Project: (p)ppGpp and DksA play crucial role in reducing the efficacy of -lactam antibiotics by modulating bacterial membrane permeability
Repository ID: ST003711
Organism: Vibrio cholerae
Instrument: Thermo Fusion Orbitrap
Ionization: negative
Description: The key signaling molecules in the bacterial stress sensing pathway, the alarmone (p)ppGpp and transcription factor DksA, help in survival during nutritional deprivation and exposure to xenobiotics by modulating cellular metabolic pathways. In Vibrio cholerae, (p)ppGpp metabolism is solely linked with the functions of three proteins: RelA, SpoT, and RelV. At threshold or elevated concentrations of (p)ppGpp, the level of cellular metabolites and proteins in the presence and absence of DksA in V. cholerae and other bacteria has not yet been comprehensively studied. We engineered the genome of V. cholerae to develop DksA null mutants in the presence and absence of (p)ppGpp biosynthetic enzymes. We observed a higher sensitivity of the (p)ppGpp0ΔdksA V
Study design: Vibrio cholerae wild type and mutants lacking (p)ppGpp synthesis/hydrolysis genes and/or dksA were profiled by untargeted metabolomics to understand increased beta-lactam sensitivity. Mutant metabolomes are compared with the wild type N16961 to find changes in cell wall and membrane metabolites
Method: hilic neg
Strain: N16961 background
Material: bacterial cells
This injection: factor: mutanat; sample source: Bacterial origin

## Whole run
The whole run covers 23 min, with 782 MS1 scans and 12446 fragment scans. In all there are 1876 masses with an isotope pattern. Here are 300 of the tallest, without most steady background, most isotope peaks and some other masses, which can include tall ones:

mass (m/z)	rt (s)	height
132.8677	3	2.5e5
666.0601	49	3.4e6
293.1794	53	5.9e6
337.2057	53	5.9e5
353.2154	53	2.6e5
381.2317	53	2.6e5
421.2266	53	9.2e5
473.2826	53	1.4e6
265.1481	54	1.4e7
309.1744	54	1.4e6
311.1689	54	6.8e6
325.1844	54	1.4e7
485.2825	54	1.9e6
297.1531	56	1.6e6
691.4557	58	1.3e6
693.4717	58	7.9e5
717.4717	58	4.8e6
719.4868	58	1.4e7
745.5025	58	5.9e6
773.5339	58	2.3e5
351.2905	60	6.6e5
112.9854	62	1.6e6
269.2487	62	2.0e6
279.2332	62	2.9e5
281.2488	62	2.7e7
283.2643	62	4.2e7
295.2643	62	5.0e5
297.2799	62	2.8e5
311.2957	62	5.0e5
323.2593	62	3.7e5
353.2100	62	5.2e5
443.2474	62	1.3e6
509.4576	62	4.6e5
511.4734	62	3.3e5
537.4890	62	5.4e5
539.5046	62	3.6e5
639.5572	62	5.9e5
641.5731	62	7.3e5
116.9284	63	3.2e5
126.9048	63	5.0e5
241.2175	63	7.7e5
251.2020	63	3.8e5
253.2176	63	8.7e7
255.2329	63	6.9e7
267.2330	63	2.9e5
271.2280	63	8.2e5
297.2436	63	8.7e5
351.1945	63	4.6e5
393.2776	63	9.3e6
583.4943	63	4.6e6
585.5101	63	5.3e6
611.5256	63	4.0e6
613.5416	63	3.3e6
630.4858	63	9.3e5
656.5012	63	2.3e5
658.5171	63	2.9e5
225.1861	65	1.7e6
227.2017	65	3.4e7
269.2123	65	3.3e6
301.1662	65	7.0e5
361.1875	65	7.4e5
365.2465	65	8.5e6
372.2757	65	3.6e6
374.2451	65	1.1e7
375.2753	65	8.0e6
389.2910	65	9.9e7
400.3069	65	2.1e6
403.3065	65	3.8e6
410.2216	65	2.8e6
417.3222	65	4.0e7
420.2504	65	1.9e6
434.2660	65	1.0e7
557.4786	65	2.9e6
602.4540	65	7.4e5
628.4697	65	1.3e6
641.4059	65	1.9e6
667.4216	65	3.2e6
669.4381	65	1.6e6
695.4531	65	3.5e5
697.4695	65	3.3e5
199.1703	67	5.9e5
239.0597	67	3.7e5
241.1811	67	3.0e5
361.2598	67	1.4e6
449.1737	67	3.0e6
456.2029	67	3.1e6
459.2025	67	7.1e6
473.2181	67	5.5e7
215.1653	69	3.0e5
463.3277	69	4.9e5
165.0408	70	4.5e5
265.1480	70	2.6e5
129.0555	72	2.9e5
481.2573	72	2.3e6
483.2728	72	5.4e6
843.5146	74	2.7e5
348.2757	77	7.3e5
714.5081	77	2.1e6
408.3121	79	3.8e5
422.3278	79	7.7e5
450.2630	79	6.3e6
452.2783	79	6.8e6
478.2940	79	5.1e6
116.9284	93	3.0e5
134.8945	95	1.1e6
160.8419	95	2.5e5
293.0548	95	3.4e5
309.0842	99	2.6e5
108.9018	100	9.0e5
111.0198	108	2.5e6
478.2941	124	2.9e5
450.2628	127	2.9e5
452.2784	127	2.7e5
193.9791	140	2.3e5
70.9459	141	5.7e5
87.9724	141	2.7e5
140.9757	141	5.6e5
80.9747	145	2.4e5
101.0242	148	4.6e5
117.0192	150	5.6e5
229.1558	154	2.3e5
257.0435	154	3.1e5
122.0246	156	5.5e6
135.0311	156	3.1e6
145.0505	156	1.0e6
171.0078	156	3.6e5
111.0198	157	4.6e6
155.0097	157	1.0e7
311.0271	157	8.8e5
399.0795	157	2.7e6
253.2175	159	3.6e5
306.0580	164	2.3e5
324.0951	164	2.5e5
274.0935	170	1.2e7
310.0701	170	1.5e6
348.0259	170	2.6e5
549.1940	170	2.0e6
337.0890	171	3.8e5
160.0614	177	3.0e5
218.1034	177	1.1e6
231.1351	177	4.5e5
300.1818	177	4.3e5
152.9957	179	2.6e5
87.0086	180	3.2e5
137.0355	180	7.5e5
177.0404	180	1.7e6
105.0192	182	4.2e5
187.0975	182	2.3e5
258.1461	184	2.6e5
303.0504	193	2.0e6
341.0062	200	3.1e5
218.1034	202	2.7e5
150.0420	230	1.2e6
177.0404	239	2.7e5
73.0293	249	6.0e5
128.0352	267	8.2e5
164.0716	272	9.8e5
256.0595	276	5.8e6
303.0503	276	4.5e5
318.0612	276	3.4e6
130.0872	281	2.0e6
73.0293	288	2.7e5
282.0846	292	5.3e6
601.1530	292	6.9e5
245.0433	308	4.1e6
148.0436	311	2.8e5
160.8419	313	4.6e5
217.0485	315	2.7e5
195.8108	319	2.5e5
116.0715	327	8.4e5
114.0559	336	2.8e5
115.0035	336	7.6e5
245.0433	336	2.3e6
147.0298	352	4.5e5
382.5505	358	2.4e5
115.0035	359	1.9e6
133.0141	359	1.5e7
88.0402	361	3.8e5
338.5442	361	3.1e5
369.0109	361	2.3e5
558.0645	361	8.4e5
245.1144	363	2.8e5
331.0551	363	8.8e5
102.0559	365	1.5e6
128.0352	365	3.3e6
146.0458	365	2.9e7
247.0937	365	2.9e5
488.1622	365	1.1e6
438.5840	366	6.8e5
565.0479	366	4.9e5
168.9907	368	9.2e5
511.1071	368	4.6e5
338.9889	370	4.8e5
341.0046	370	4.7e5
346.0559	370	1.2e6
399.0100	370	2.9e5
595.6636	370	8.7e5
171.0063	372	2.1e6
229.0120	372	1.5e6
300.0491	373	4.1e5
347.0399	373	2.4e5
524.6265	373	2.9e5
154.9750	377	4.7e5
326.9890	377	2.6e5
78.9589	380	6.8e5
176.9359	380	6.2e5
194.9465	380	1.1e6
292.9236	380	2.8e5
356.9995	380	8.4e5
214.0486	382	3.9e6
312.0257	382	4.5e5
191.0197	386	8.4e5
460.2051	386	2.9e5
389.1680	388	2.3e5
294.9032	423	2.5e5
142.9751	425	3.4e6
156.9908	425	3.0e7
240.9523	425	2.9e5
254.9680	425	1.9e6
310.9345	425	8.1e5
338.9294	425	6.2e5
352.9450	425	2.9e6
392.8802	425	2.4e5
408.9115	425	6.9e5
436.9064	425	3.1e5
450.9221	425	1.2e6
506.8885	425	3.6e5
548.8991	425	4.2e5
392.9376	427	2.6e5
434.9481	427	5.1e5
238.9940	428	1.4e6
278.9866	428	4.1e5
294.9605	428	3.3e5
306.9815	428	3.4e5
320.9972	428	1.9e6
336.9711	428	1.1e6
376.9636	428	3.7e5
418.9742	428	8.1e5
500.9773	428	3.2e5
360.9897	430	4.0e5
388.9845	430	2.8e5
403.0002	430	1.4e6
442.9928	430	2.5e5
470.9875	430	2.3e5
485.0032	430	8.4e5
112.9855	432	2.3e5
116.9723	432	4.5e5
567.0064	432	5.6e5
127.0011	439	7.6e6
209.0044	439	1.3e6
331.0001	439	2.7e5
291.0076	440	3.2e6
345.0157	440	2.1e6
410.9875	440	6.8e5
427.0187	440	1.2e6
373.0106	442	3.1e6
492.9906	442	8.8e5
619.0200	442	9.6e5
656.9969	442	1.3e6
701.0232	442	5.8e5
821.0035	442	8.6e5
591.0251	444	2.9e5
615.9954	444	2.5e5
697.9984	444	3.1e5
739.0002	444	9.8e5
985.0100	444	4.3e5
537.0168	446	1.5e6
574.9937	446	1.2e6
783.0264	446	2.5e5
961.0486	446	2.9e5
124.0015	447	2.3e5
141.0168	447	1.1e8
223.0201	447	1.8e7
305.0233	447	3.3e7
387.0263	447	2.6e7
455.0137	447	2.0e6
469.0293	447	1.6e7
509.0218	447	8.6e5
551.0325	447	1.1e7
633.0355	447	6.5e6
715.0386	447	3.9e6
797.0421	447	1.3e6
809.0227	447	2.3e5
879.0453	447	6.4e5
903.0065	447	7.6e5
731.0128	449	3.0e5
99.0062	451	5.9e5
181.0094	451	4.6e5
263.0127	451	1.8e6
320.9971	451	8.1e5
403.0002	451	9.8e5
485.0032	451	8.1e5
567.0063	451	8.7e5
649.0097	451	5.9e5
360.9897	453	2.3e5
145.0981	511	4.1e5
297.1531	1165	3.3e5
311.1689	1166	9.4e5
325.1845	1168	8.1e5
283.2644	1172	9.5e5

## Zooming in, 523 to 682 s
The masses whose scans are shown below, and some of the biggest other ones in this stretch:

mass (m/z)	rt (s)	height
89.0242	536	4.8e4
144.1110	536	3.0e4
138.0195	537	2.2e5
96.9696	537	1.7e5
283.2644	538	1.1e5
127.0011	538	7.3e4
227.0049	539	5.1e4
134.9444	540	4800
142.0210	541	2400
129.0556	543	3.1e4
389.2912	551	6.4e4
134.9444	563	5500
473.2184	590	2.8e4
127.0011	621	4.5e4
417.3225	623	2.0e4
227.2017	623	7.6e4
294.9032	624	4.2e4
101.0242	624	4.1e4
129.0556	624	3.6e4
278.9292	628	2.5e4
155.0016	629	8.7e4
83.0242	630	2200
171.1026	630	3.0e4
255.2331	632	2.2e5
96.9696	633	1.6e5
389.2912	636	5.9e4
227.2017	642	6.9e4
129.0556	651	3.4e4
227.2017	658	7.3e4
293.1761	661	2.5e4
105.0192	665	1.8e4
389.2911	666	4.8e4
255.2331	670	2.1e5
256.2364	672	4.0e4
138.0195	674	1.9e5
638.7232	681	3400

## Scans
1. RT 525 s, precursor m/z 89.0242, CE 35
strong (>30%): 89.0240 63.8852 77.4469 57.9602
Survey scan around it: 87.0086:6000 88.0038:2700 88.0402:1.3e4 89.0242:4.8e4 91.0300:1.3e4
The ion is C3H5O3-. A better scan would help confirm this.

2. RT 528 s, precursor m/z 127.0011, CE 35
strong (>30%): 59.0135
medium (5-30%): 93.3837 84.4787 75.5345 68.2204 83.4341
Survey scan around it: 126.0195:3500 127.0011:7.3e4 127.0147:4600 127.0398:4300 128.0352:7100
The ion is C3H4NaO4-. Another ion of the same compound would help confirm this. Confidence 0.94.
Annotated peaks: 59.0135 C2H3O2- (CHNaO2 lost)

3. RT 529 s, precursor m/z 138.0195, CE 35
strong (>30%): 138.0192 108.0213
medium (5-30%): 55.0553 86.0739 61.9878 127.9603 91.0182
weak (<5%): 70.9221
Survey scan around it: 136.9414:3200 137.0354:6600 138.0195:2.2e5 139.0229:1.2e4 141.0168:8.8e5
The ion is C6H4NO3-.

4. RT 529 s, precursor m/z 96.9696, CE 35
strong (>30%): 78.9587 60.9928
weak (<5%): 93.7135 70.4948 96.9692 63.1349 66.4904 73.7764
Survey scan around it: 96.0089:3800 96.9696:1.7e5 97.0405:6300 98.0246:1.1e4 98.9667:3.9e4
Tentative composition CH2ClO3-. A better scan would help confirm this. Confidence 0.83.
Annotated peaks: 60.9928 CHO3- (HCl lost); 78.9587 CClO2- (H2O lost); 96.9692 precursor

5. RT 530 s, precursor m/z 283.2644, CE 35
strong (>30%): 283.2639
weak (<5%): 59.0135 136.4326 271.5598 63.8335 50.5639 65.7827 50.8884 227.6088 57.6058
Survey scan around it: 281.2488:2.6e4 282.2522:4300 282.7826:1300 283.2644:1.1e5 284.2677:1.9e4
The ion is C18H35O2-. A better scan would help confirm this.

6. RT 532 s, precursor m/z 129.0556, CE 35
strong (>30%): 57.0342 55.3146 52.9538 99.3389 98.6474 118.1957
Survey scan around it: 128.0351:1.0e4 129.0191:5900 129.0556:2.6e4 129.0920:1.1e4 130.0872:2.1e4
The ion is C6H9O3-. A better scan would help confirm this. Some main peaks are unassigned, so the spectrum may be mixed.

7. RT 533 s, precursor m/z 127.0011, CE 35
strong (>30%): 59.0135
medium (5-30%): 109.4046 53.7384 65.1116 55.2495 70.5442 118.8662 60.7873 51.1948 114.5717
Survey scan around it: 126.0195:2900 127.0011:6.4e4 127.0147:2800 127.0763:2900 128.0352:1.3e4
The ion is C3H4NaO4-. Another ion of the same compound would help confirm this. Confidence 0.93.
Annotated peaks: 59.0135 C2H3O2- (CHNaO2 lost)

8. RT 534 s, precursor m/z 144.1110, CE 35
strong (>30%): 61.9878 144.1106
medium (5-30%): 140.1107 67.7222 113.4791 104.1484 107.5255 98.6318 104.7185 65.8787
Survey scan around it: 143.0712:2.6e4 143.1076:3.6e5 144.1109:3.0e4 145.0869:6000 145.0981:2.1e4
Tentative composition C8H15O2-. The selected precursor is its M+1 isotope peak.

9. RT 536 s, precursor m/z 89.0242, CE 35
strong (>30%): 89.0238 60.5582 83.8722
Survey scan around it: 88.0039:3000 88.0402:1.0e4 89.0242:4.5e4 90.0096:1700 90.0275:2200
The ion is C3H5O3-. A better scan would help confirm this. Some main peaks are unassigned, so the spectrum may be mixed.

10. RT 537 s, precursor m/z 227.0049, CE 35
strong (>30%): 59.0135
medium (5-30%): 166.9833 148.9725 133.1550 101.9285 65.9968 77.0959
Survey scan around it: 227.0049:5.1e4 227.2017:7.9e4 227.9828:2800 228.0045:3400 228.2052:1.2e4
Ranked ion formulas (unconfirmed): C6H11O5S2-, score 0.17. The spectrum may be mixed.

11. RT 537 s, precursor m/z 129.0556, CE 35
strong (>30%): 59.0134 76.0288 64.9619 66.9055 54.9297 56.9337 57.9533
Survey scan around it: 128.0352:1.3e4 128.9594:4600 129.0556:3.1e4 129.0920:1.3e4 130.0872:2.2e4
Tentative composition C6H9O3-. Some main peaks are unassigned, so the spectrum may be mixed.

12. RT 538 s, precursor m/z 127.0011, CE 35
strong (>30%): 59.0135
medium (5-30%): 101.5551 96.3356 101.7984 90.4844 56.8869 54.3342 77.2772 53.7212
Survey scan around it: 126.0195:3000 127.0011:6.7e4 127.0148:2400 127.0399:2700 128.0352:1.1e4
Ion C3H4NaO4-, likely [M+Na-2H]- of C3H6O4; structure open. Another ion of the same compound would help confirm this. Confidence 0.79.
Annotated peaks: 59.0135 C2H3O2- (CHNaO2 lost)

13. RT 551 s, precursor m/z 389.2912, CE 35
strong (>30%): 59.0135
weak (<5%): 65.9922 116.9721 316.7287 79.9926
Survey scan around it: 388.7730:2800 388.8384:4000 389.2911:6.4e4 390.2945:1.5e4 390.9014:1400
The ion is C21H41O6-. Confidence 0.97.
Annotated peaks: 59.0135 C2H3O2-

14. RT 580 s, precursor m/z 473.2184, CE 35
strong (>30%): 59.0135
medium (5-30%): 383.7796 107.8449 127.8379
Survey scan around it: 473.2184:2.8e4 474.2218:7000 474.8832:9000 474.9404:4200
Tentative composition C26H33O8-. Confidence 0.64.
Annotated peaks: 59.0135 C2H3O2-

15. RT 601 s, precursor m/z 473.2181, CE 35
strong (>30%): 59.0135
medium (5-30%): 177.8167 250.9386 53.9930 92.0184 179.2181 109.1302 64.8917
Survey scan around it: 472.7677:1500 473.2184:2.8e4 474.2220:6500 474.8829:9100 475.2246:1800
Ranked ion formulas (unconfirmed): C26H33O8-, score 0.57. Top candidate: [M-H]- of C26H34O8.

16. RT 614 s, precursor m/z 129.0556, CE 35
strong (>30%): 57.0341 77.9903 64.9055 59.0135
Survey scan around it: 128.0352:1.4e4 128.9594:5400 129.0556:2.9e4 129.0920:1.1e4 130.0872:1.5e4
The ion is C6H9O3-. Confidence 1.00.
Annotated peaks: 57.0341 C3H5O- (C3H4O2 lost); 59.0135 C2H3O2- (C4H6O lost)

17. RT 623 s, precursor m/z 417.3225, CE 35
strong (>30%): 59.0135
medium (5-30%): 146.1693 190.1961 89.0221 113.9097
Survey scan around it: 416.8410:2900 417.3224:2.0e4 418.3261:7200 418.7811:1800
The ion is C23H45O6-. Confidence 0.90.
Annotated peaks: 59.0135 C2H3O2-

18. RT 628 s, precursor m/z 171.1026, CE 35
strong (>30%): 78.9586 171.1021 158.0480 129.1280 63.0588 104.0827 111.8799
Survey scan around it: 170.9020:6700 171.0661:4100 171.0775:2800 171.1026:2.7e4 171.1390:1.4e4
Tentative composition C9H15O3-. A better scan would help confirm this. Some main peaks are unassigned, so the spectrum may be mixed. The spectrum may be mixed.

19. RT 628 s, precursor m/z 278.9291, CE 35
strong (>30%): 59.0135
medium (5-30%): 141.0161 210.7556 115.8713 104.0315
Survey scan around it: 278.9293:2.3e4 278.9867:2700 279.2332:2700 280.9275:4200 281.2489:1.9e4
Likely salt cluster ion: C4H6O8ClNaK-. A better scan would help confirm this. Confidence 0.94.

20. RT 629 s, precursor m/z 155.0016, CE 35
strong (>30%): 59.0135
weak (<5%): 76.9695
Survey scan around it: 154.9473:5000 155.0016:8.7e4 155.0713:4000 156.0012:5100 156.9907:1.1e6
Tentative composition C3H7O5S-. The call may need more than this one scan. Confidence 0.84.
Annotated peaks: 59.0135 C2H3O2- (CH4O3S lost)
Possible structures for C3H8O5S [M-H]- (probability): LLQ, O=S(=O)(O)CC(O)CO, p=0.45; 2,2-dihydroxypropane-1-sulfonic acid, CC(O)(O)CS(=O)(=O)O, p=0.03; something else, p=0.52

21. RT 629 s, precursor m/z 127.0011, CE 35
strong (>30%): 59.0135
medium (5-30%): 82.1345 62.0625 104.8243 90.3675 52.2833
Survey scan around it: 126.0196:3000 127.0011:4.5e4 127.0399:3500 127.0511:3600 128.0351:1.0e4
Ion C3H4NaO4-, likely [M+Na-2H]- of C3H6O4; structure open. Another ion of the same compound would help confirm this. Confidence 0.83.
Annotated peaks: 59.0135 C2H3O2- (CHNaO2 lost)

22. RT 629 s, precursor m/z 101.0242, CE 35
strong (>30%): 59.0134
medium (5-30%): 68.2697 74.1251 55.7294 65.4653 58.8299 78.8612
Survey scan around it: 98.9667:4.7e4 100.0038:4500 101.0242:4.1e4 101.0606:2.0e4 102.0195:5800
The ion is C4H5O3-. A better scan would help confirm this. Some main peaks are unassigned, so the spectrum may be mixed.

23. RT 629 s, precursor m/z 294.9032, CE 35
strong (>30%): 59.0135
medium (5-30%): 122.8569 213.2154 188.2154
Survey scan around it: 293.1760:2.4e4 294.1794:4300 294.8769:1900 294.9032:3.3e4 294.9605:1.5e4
Likely salt cluster ion: C4H6O8ClK2-. A better scan would help confirm this. Confidence 0.94.

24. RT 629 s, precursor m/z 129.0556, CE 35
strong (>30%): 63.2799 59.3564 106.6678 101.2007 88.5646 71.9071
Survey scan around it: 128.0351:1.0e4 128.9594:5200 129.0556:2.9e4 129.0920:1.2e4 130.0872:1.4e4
The ion is C6H9O3-. A better scan would help confirm this. Some main peaks are unassigned, so the spectrum may be mixed.

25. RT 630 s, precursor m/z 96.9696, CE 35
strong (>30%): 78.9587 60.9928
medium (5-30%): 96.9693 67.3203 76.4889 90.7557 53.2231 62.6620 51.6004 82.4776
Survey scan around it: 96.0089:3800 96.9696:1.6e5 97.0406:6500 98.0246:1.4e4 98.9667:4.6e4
Tentative composition CH2ClO3-. A better scan would help confirm this. Confidence 0.85.
Annotated peaks: 60.9928 CHO3- (HCl lost); 78.9587 CClO2- (H2O lost); 96.9693 precursor

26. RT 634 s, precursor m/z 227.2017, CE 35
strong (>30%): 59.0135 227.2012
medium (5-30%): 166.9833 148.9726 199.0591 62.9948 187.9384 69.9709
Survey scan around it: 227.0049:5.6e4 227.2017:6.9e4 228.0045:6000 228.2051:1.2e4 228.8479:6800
Ion C14H27O2-, likely [M-H]- of C14H28O2; structure open. Confidence 0.93. Class: Fatty Acyls.
Annotated peaks: 59.0135 C2H3O2-; 227.2012 precursor
Possible structures for C14H28O2 [M-H]- (probability): Dodecyl acetate, CCCCCCCCCCCCOC(C)=O, p=0.11; Myristic acid, CCCCCCCCCCCCCC(=O)O, p=0.10; something else, p=0.79

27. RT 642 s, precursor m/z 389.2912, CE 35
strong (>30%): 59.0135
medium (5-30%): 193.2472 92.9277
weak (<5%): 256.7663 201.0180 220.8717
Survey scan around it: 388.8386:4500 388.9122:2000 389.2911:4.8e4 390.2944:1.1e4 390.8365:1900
The ion is C21H41O6-. Confidence 0.91.
Annotated peaks: 59.0135 C2H3O2-

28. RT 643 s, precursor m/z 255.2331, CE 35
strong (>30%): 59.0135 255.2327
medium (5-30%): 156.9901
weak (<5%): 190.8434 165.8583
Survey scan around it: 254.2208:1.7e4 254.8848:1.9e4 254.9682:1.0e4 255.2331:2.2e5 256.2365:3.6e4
The ion is C16H31O2-. Confidence 0.98.
Annotated peaks: 59.0135 C2H3O2-; 255.2327 precursor
Possible structures for C16H32O2 [M-H]- (probability): tetradecan-2-yl acetate, CCCCCCCCCCCCC(C)OC(C)=O, p=0.05; Tetradecyl acetate, CCCCCCCCCCCCCCOC(C)=O, p=0.05; tetradecan-7-yl acetate, CCCCCCCC(CCCCCC)OC(C)=O, p=0.04; tetradecan-6-yl acetate, CCCCCCCCC(CCCCC)OC(C)=O, p=0.03; something else, p=0.83

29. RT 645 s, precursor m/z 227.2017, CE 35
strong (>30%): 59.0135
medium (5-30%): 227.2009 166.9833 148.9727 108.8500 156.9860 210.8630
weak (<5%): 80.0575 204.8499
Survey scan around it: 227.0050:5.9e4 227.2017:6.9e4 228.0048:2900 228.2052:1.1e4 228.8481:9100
Ion C14H27O2-, likely [M-H]- of C14H28O2; structure open. Confidence 0.93. Class: Fatty Acyls.
Annotated peaks: 59.0135 C2H3O2-; 227.2009 precursor
Possible structures for C14H28O2 [M-H]- (probability): Dodecyl acetate, CCCCCCCCCCCCOC(C)=O, p=0.11; Myristic acid, CCCCCCCCCCCCCC(=O)O, p=0.10; something else, p=0.79

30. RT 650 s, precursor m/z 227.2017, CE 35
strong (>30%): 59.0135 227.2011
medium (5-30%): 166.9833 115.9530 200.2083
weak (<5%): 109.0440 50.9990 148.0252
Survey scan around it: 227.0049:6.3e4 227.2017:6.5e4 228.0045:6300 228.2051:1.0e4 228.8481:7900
Ion C14H27O2-, likely [M-H]- of C14H28O2; structure open. Confidence 0.92. Class: Fatty Acyls.
Annotated peaks: 59.0135 C2H3O2-; 227.2011 precursor
Possible structures for C14H28O2 [M-H]- (probability): Dodecyl acetate, CCCCCCCCCCCCOC(C)=O, p=0.11; Myristic acid, CCCCCCCCCCCCCC(=O)O, p=0.10; something else, p=0.79

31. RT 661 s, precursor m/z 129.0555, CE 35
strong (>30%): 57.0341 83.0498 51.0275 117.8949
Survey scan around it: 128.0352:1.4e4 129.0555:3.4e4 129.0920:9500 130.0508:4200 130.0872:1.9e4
The ion is C6H9O3-. Confidence 0.98.
Annotated peaks: 57.0341 C3H5O- (C3H4O2 lost); 83.0498 C5H7O- (CH2O2 lost)

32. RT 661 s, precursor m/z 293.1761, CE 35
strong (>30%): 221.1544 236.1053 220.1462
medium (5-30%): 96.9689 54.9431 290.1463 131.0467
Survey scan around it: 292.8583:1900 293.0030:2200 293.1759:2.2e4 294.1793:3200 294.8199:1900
The ion is C17H25O4-. Confidence 1.00.
Annotated peaks: 220.1462 C14H20O2-•; 221.1544 C14H21O2- (C3H4O2 lost); 236.1053 C13H16O4-•

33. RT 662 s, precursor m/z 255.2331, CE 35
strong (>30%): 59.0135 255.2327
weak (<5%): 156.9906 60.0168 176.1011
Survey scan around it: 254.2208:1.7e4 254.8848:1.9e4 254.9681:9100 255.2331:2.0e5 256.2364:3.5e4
Ion C16H31O2-, likely [M-H]- of C16H32O2; structure open. Confidence 0.94. Class: Fatty Acyls.
Annotated peaks: 59.0135 C2H3O2-; 255.2327 precursor

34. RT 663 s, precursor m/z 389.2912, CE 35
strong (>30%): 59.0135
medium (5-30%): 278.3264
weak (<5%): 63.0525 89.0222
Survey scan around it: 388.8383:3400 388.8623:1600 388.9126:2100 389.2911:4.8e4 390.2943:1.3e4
The ion is C21H41O6-. Confidence 0.93.
Annotated peaks: 59.0135 C2H3O2-
Possible structures for C20H40O4 [M+HCOO]- (probability): 3-[(Z)-2-methoxyhexadec-4-enoxy]propane-1,2-diol, CCCCCCCCCCCC=CCC(COCC(O)CO)OC, p=0.18; Solutol HS 15, CCCCCCC(O)CCCCCCCCCCC(=O)OCCO, p=0.04; something else, p=0.78

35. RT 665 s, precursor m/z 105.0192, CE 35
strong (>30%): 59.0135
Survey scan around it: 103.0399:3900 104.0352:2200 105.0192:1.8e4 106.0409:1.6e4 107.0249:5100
The ion is C3H5O4-. Confidence 1.00.
Annotated peaks: 59.0135 C2H3O2- (CH2O2 lost)

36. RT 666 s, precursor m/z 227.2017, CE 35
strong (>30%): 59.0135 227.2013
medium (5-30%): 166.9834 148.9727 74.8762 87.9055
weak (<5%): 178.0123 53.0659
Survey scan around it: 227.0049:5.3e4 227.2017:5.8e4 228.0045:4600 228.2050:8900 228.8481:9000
Ion C14H27O2-, likely [M-H]- of C14H28O2; structure open. Confidence 0.93. Class: Fatty Acyls.
Annotated peaks: 59.0135 C2H3O2-; 227.2013 precursor
Possible structures for C14H28O2 [M-H]- (probability): Dodecyl acetate, CCCCCCCCCCCCOC(C)=O, p=0.11; Myristic acid, CCCCCCCCCCCCCC(=O)O, p=0.10; something else, p=0.79

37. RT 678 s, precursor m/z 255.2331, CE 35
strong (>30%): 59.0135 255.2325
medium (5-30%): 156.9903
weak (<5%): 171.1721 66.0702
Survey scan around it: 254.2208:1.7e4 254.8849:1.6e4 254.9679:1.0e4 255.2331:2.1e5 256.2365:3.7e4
Ion C16H31O2-, likely [M-H]- of C16H32O2; structure open. Confidence 0.73.
Annotated peaks: 59.0135 C2H3O2-; 255.2325 precursor
Possible structures for C16H32O2 [M-H]- (probability): Tetradecyl acetate, CCCCCCCCCCCCCCOC(C)=O, p=0.25; tetradecan-2-yl acetate, CCCCCCCCCCCCC(C)OC(C)=O, p=0.06; tetradecan-7-yl acetate, CCCCCCCC(CCCCCC)OC(C)=O, p=0.04; tetradecan-6-yl acetate, CCCCCCCCC(CCCCC)OC(C)=O, p=0.03; something else, p=0.62

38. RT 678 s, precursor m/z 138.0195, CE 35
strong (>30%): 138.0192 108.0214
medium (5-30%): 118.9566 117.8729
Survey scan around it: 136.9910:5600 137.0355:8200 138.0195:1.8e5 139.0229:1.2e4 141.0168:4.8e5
The ion is C6H4NO3-.

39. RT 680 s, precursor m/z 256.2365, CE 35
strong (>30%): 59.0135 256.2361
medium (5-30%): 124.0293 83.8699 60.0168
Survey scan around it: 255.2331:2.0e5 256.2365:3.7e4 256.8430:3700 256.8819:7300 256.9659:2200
The ion is C16H31O2-. The selected precursor is its M+1 isotope peak. Confidence 0.98.

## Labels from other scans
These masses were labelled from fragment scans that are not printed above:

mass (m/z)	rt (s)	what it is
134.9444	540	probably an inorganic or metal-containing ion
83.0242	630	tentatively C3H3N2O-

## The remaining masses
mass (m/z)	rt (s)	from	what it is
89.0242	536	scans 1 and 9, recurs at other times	probably C3H5O3- (perhaps background, or a peak's tail)
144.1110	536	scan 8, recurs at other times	perhaps an isotope peak of C8H15O2- (perhaps background, or a peak's tail)
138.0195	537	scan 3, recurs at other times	probably C6H4NO3- (perhaps background, or a peak's tail)
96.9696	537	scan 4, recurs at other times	tentatively CH2ClO3- (perhaps background, or a peak's tail)
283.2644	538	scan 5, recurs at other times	probably C18H35O2- (perhaps background, or a peak's tail)
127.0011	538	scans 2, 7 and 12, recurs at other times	probably C3H6O4 [M+Na-2H]- (perhaps background, or a peak's tail)
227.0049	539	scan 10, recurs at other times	unknown (perhaps background, or a peak's tail)
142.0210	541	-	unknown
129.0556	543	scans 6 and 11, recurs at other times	probably C6H9O3- (the spectrum may be mixed) (perhaps background, or a peak's tail)
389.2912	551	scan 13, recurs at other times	C21H41O6- (perhaps background, or a peak's tail)
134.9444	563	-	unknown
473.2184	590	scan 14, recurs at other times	tentatively C26H33O8- (perhaps background, or a peak's tail)
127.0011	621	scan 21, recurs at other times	probably C3H6O4 [M+Na-2H]- (perhaps background, or a peak's tail)
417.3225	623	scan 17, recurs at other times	C23H45O6- (perhaps background, or a peak's tail)
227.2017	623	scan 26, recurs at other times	probably C14H28O2 [M-H]- (perhaps background, or a peak's tail)
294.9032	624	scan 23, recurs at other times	probably a salt cluster ion (perhaps background, or a peak's tail)
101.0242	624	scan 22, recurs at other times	probably C4H5O3- (the spectrum may be mixed) (perhaps background, or a peak's tail)
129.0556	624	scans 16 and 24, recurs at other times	C6H9O3- (perhaps background, or a peak's tail)
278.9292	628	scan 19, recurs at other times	probably a salt cluster ion (perhaps background, or a peak's tail)
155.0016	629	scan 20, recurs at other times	tentatively C3H7O5S- (perhaps background, or a peak's tail)
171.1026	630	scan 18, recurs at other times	tentatively C9H15O3- (the spectrum may be mixed) (perhaps background, or a peak's tail)
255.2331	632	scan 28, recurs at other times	C16H31O2- (perhaps background, or a peak's tail)
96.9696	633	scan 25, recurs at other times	tentatively CH2ClO3- (perhaps background, or a peak's tail)
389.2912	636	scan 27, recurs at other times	C21H41O6- (perhaps background, or a peak's tail)
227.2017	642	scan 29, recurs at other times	probably C14H28O2 [M-H]- (perhaps background, or a peak's tail)
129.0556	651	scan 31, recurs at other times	C6H9O3- (perhaps background, or a peak's tail)
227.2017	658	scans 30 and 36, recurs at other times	probably C14H28O2 [M-H]- (perhaps background, or a peak's tail)
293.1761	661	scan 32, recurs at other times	C17H25O4- (perhaps background, or a peak's tail)
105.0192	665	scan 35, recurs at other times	C3H5O4- (perhaps background, or a peak's tail)
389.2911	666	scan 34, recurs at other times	C21H41O6- (perhaps background, or a peak's tail)
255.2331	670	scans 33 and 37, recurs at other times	probably C16H32O2 [M-H]- (perhaps background, or a peak's tail)
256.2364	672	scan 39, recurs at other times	perhaps an isotope peak of C16H31O2- (perhaps background, or a peak's tail)
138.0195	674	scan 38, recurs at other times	probably C6H4NO3- (perhaps background, or a peak's tail)
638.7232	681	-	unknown